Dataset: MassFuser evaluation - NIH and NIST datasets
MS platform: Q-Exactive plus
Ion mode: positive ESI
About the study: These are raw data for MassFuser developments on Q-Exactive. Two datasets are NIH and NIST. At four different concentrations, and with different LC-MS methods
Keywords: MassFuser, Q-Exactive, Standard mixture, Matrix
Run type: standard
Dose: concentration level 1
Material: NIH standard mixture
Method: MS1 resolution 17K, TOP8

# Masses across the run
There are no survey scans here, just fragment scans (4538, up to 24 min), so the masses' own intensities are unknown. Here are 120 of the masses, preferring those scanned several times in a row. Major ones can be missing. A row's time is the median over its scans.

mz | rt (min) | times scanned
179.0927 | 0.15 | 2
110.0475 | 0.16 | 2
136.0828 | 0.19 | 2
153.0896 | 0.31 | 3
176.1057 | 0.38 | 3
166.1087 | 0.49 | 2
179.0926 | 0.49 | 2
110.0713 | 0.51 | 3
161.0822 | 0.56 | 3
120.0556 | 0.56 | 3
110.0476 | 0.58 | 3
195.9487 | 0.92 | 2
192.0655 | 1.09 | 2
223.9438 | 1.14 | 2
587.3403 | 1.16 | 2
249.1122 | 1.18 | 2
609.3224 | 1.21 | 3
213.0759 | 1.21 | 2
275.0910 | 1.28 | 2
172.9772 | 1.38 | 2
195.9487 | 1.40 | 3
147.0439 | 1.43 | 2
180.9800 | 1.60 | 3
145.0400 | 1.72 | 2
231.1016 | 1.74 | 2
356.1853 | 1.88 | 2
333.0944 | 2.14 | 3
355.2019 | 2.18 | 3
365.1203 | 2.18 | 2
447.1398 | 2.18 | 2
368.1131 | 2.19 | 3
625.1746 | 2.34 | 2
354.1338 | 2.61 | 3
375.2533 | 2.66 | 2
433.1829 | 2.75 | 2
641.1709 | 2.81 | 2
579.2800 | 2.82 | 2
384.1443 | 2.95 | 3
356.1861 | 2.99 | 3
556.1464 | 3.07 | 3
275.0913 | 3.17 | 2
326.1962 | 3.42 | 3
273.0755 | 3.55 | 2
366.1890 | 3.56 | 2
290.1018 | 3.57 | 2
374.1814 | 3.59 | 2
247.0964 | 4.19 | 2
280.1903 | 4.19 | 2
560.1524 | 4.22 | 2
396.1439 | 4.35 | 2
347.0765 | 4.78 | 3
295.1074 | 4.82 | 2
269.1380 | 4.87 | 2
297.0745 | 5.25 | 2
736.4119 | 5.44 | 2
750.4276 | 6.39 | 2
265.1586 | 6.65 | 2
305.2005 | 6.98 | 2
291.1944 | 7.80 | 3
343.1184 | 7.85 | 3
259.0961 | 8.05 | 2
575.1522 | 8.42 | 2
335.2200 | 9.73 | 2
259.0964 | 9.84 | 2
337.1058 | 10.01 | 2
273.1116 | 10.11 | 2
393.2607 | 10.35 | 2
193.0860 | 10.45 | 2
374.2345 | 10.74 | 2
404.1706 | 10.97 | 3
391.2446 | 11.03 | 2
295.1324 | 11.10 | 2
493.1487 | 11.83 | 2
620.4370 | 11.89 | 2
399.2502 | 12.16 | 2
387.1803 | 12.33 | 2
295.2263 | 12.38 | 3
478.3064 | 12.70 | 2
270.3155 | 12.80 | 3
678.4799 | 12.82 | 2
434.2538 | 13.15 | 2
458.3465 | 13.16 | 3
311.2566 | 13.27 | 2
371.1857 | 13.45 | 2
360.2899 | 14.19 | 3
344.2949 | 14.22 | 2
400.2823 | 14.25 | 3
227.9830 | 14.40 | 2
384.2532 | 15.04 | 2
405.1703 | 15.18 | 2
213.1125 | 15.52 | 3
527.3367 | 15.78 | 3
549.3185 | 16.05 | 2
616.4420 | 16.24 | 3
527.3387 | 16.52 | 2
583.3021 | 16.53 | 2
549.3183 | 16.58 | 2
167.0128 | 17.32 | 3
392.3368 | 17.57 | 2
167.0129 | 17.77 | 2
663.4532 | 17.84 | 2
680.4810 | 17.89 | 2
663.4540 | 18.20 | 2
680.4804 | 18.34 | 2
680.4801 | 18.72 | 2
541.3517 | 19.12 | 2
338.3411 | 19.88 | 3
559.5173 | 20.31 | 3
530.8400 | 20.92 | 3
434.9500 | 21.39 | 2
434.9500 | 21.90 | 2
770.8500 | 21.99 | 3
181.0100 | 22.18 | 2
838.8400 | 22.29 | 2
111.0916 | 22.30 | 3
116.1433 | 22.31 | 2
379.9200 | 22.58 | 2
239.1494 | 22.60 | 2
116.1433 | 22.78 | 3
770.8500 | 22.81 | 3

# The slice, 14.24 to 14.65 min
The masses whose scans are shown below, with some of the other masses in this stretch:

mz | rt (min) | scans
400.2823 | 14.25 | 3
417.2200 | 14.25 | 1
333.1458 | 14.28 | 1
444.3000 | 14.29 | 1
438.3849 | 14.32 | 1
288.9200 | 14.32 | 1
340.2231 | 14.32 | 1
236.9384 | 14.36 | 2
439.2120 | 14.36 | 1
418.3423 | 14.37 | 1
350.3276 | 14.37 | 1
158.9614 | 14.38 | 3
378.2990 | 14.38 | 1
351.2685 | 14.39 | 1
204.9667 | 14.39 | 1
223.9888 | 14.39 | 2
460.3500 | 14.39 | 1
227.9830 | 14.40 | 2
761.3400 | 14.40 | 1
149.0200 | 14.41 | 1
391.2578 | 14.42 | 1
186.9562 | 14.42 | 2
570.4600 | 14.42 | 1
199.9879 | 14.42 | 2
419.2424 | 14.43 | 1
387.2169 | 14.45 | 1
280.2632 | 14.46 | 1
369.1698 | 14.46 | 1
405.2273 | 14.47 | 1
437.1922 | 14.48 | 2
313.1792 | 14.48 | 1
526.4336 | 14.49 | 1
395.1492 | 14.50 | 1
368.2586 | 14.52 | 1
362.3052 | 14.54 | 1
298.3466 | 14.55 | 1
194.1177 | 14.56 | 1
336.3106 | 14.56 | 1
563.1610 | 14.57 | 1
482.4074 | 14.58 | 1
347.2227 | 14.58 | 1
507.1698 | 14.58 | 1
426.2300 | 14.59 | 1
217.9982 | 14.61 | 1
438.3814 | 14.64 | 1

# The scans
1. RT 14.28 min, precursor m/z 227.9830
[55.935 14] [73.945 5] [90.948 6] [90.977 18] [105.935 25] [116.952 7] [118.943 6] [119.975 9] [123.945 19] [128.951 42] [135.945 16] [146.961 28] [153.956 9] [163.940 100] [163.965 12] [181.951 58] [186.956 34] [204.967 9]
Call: Likely inorganic or metal-containing ion.

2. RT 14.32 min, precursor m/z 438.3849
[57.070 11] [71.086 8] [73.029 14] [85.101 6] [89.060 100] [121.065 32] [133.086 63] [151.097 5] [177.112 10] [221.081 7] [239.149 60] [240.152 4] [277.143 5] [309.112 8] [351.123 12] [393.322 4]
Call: Low-mass fragments fit 133.086 C6H13O3+, 121.065 C8H9O+, 89.060 C4H9O2+, 85.101 C6H13+, 73.029 C3H5O2+, 71.086 C5H11+, 57.070 C4H9+.

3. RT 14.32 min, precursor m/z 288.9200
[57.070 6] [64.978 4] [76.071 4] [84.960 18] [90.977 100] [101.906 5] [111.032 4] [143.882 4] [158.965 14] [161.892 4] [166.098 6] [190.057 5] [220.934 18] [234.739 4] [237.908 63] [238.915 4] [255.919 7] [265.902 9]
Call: Likely inorganic or metal-containing ion.

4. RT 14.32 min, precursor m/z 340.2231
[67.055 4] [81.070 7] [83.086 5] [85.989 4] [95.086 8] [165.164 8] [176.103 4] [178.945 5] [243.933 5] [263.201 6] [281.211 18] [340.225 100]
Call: Tentative composition C17H30N3O4+.

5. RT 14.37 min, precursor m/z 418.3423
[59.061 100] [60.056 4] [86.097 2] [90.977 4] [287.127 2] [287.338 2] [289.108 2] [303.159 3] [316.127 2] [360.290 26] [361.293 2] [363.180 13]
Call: Formula candidates: C25H44N3O2+, score 0.42. Low-mass fragments fit 59.061 C2H7N2+.

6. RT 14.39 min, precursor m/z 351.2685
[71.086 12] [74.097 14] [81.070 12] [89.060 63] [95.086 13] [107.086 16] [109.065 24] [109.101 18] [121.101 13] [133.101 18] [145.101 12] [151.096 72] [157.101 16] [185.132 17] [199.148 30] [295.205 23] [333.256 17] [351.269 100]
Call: Tentative composition C25H35O+.
Peak formulas, by exact mass:
- 71.086 C5H11+
- 81.070 C6H9+
- 95.086 C7H11+
- 107.086 C8H11+
- 109.065 C7H9O+
- 109.101 C8H13+
- 121.101 C9H13+
- 133.101 C10H13+
- 145.101 C11H13+
- 157.101 C12H13+
- 185.132 C14H17+
- 199.148 C15H19+
- 295.205 C21H27O+ loss of C4H8
- 333.256 C25H33+ loss of H2O
- 351.269 precursor

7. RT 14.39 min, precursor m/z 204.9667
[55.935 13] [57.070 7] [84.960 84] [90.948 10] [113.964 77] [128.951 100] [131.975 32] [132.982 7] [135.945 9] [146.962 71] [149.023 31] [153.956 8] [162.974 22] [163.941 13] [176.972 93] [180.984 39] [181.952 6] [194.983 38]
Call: Likely inorganic or metal-containing ion.

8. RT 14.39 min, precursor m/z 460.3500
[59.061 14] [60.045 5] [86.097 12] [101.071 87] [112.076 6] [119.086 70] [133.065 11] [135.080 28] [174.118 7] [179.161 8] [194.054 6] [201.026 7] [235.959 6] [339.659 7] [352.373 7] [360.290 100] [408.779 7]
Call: Low-mass fragments fit 119.086 C9H11+, 112.076 C6H10NO+, 101.071 C4H9N2O+, 86.097 C5H12N+, 60.045 C2H6NO+, 59.061 C2H7N2+.

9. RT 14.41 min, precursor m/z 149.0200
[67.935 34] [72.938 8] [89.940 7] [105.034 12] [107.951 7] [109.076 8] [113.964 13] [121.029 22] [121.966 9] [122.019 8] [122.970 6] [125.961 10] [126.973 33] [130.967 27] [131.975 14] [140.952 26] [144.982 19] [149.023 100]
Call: Likely inorganic or metal-containing ion.

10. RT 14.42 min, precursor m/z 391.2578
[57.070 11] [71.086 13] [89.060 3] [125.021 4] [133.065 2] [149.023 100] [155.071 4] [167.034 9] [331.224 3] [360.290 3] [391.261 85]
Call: Formula candidates: C22H35N2O4+, score 0.28. Low-mass fragments fit 71.086 C5H11+, 57.070 C4H9+.

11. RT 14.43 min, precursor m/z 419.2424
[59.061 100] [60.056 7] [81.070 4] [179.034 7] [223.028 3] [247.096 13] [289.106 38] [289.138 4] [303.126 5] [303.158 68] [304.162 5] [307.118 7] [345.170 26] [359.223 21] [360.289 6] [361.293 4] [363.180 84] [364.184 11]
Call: C24H35O6+; most likely C24H34O6 as [M+H]+. No structure assigned. Class: Benzopyrans.
Peak formulas, by exact mass:
- 179.034 C9H7O4+
- 247.096 C14H15O4+
- 289.106 C16H17O5+
- 303.158 C18H23O4+
- 307.118 C16H19O6+
- 345.170 C20H25O5+ loss of C4H10O
- 359.223 C22H31O4+ loss of C2H4O2
- 363.180 C20H27O6+ loss of C4H8

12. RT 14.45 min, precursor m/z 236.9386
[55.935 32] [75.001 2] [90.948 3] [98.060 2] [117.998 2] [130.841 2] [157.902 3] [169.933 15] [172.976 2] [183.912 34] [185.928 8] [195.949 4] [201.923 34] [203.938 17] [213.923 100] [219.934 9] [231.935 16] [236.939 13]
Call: Likely inorganic or metal-containing ion.

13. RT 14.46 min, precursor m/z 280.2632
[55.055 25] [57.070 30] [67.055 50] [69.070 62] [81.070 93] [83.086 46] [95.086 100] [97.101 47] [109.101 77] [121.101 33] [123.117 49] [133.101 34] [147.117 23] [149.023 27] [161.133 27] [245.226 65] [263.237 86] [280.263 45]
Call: Tentatively the lipid FA 18:2 amide (C18H33NO, [M+H]+).
Peak formulas, by exact mass:
- 55.055 C4H7+
- 57.070 C4H9+
- 67.055 C5H7+
- 69.070 C5H9+
- 81.070 C6H9+
- 83.086 C6H11+
- 95.086 C7H11+
- 97.101 C7H13+
- 109.101 C8H13+
- 121.101 C9H13+
- 123.117 C9H15+
- 133.101 C10H13+
- 147.117 C11H15+
- 245.226 C18H29+ loss of H2O + NH3
- 263.237 C18H31O+ loss of NH3
- 280.263 precursor

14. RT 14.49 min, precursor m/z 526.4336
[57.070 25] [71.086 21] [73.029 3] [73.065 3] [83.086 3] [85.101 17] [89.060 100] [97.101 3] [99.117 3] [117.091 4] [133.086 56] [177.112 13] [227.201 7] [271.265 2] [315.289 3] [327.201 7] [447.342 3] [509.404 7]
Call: Tentatively CCCCCCCCCCCCCOCCOCCOCCOCCOCCOCCOCCO or a related isomer (C27H56O8, [M+NH4]+). Class: Organooxygen compounds.
Peak formulas, by exact mass:
- 57.070 C4H9+
- 71.086 C5H11+
- 85.101 C6H13+
- 227.201 C14H27O2+
- 327.201 C14H31O8+
- 509.404 C27H57O8+ loss of NH3

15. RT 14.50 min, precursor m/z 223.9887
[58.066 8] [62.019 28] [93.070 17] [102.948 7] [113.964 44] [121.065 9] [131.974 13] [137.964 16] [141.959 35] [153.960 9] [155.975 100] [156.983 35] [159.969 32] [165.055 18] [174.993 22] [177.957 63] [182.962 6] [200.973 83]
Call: Likely inorganic or metal-containing ion.

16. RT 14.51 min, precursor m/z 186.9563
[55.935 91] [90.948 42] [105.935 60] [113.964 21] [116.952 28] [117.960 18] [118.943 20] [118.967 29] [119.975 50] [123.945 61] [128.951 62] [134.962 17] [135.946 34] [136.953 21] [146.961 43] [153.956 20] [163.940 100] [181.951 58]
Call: Likely inorganic or metal-containing ion.

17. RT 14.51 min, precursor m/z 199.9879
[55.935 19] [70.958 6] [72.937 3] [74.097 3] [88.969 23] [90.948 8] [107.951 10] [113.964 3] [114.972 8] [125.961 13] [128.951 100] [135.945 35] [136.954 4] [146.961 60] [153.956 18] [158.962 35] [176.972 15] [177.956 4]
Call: Likely inorganic or metal-containing ion.

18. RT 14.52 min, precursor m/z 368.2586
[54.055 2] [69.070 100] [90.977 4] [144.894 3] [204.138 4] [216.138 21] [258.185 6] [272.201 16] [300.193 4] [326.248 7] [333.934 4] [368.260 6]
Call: Tentative composition C24H34NO2+.
Peak formulas, by exact mass:
- 69.070 C5H9+
- 216.138 C14H18NO+
- 258.185 C17H24NO+
- 272.201 C18H26NO+ loss of C6H8O
- 326.248 C22H32NO+ loss of C2H2O
- 368.260 precursor

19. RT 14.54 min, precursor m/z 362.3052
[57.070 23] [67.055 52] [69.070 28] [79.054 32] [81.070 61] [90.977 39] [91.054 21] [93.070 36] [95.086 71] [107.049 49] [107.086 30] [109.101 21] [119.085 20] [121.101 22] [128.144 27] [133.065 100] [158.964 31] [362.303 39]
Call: Formula candidates: C23H40NO2+, score 0.84. Top candidate: [M+H]+ of C23H39NO2. Under C23H40NO2+: fragment formulas: 133.065 C9H9O+, 128.144 C8H18N+, 121.101 C9H13+, 119.085 C9H11+, 109.101 C8H13+, 107.086 C8H11+, 107.049 C7H7O+, 95.086 C7H11+, 93.070 C7H9+, 91.054 C7H7+, 81.070 C6H9+, 79.054 C6H7+, 69.070 C5H9+, 67.055 C5H7+, 57.070 C4H9+.

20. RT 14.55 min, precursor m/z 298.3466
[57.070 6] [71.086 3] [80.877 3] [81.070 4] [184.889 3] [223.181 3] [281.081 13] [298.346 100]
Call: Tentative composition C20H44N+.

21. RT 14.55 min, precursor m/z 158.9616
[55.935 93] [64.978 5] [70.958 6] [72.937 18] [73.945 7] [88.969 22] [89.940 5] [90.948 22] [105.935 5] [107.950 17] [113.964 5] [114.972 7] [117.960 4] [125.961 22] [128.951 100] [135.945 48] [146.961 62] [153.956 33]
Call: Likely salt cluster ion.

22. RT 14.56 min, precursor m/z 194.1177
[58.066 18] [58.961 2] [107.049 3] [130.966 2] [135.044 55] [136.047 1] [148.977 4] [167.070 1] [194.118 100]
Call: Tentatively (4-carboxyphenyl)methyl-trimethylazanium, C[N+](C)(C)Cc1ccc(C(=O)O)cc1 (C11H16NO2, [M]+).
Peak formulas, by exact mass:
- 58.066 C3H8N+
- 107.049 C7H7O+ loss of C4H9NO
- 135.044 C8H7O2+ loss of C3H9N
- 194.118 precursor
Ranked candidates for C11H16NO2 [M]+:
- (4-carboxyphenyl)methyl-trimethylazanium, C[N+](C)(C)Cc1ccc(C(=O)O)cc1 (57%)
- (3-carboxyphenyl)methyl-trimethylazanium, C[N+](C)(C)Cc1cccc(C(=O)O)c1 (6%)
- other (37%)

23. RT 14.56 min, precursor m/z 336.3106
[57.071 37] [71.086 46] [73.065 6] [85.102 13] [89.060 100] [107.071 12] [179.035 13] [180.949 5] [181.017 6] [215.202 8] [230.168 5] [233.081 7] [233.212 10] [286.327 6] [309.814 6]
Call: [M+NH4]+ of C18H38O4; probably Triethylene Glycol Monododecyl Ether, CCCCCCCCCCCCOCCOCCOCCO or a near isomer. Class: Organooxygen compounds.
Peak formulas, by exact mass:
- 57.071 C4H9+
- 71.086 C5H11+
- 73.065 C4H9O+
- 85.102 C6H13+
- 107.071 C4H11O3+
- 233.212 C13H29O3+

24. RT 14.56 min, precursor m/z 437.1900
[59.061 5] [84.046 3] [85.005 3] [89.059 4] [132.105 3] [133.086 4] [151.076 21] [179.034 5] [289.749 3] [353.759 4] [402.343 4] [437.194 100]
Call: Formula candidates: C19H30N2NaO8+, score 0.22. Low-mass fragments fit 151.076 C9H11O2+, 133.086 C6H13O3+, 89.059 C4H9O2+, 59.061 C2H7N2+.

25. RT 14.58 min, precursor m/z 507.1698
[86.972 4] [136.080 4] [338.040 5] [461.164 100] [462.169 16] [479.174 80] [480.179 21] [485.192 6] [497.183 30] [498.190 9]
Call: Neutral losses: CO to 479.174, CH2O2 to 461.164.

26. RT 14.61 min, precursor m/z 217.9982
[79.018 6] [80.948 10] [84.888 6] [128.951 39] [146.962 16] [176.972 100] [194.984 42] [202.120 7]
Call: Likely inorganic or metal-containing ion.

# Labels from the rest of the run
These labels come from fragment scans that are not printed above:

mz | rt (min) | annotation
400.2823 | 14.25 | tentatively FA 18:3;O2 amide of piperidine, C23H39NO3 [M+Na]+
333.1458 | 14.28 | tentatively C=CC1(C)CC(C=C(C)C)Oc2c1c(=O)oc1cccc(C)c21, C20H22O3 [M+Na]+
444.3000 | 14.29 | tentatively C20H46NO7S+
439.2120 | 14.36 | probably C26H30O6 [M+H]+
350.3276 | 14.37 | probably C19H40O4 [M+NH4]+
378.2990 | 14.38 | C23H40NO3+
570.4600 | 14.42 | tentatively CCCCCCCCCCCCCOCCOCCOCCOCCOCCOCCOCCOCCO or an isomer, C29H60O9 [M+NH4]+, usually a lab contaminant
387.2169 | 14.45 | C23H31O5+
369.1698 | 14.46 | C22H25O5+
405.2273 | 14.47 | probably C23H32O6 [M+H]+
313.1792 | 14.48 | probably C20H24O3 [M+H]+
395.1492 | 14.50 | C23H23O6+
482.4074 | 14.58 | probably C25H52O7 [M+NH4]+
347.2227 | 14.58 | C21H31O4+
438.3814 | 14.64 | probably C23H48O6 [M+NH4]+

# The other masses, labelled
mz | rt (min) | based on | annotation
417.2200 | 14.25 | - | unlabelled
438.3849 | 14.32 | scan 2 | unlabelled
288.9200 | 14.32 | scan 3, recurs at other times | probably an inorganic or metal-containing ion (perhaps background, or a peak's tail)
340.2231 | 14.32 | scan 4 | tentatively C17H30N3O4+
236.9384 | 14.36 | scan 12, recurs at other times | probably an inorganic or metal-containing ion (perhaps background, or a peak's tail)
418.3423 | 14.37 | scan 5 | unlabelled
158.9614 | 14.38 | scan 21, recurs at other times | probably a salt cluster ion (perhaps background, or a peak's tail)
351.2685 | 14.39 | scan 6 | tentatively C25H35O+
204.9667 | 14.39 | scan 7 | probably an inorganic or metal-containing ion
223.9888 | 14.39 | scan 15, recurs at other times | probably an inorganic or metal-containing ion (perhaps background, or a peak's tail)
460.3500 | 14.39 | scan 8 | unlabelled
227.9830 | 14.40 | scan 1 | probably an inorganic or metal-containing ion
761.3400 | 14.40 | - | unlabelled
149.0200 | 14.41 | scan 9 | probably an inorganic or metal-containing ion
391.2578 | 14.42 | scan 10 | unlabelled
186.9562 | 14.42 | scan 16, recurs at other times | probably an inorganic or metal-containing ion (perhaps background, or a peak's tail)
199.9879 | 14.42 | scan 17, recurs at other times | probably an inorganic or metal-containing ion (perhaps background, or a peak's tail)
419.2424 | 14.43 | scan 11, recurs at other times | probably C24H34O6 [M+H]+ (perhaps background, or a peak's tail)
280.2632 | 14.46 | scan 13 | tentatively FA 18:2 amide, C18H33NO [M+H]+
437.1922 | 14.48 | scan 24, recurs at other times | unlabelled (perhaps background, or a peak's tail)
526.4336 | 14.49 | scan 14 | tentatively CCCCCCCCCCCCCOCCOCCOCCOCCOCCOCCOCCO or an isomer, C27H56O8 [M+NH4]+, usually a lab contaminant
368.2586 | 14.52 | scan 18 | tentatively C24H34NO2+
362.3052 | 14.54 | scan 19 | unlabelled
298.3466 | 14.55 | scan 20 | tentatively C20H44N+
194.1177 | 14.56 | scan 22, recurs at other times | tentatively (4-carboxyphenyl)methyl-trimethylazanium, C11H16NO2 [M]+, usually a lab contaminant (perhaps background, or a peak's tail)
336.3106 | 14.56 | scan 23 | likely Triethylene Glycol Monododecyl Ether or an isomer, C18H38O4 [M+NH4]+, usually a lab contaminant
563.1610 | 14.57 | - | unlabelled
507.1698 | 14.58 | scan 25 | unlabelled
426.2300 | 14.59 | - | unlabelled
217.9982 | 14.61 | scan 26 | probably an inorganic or metal-containing ion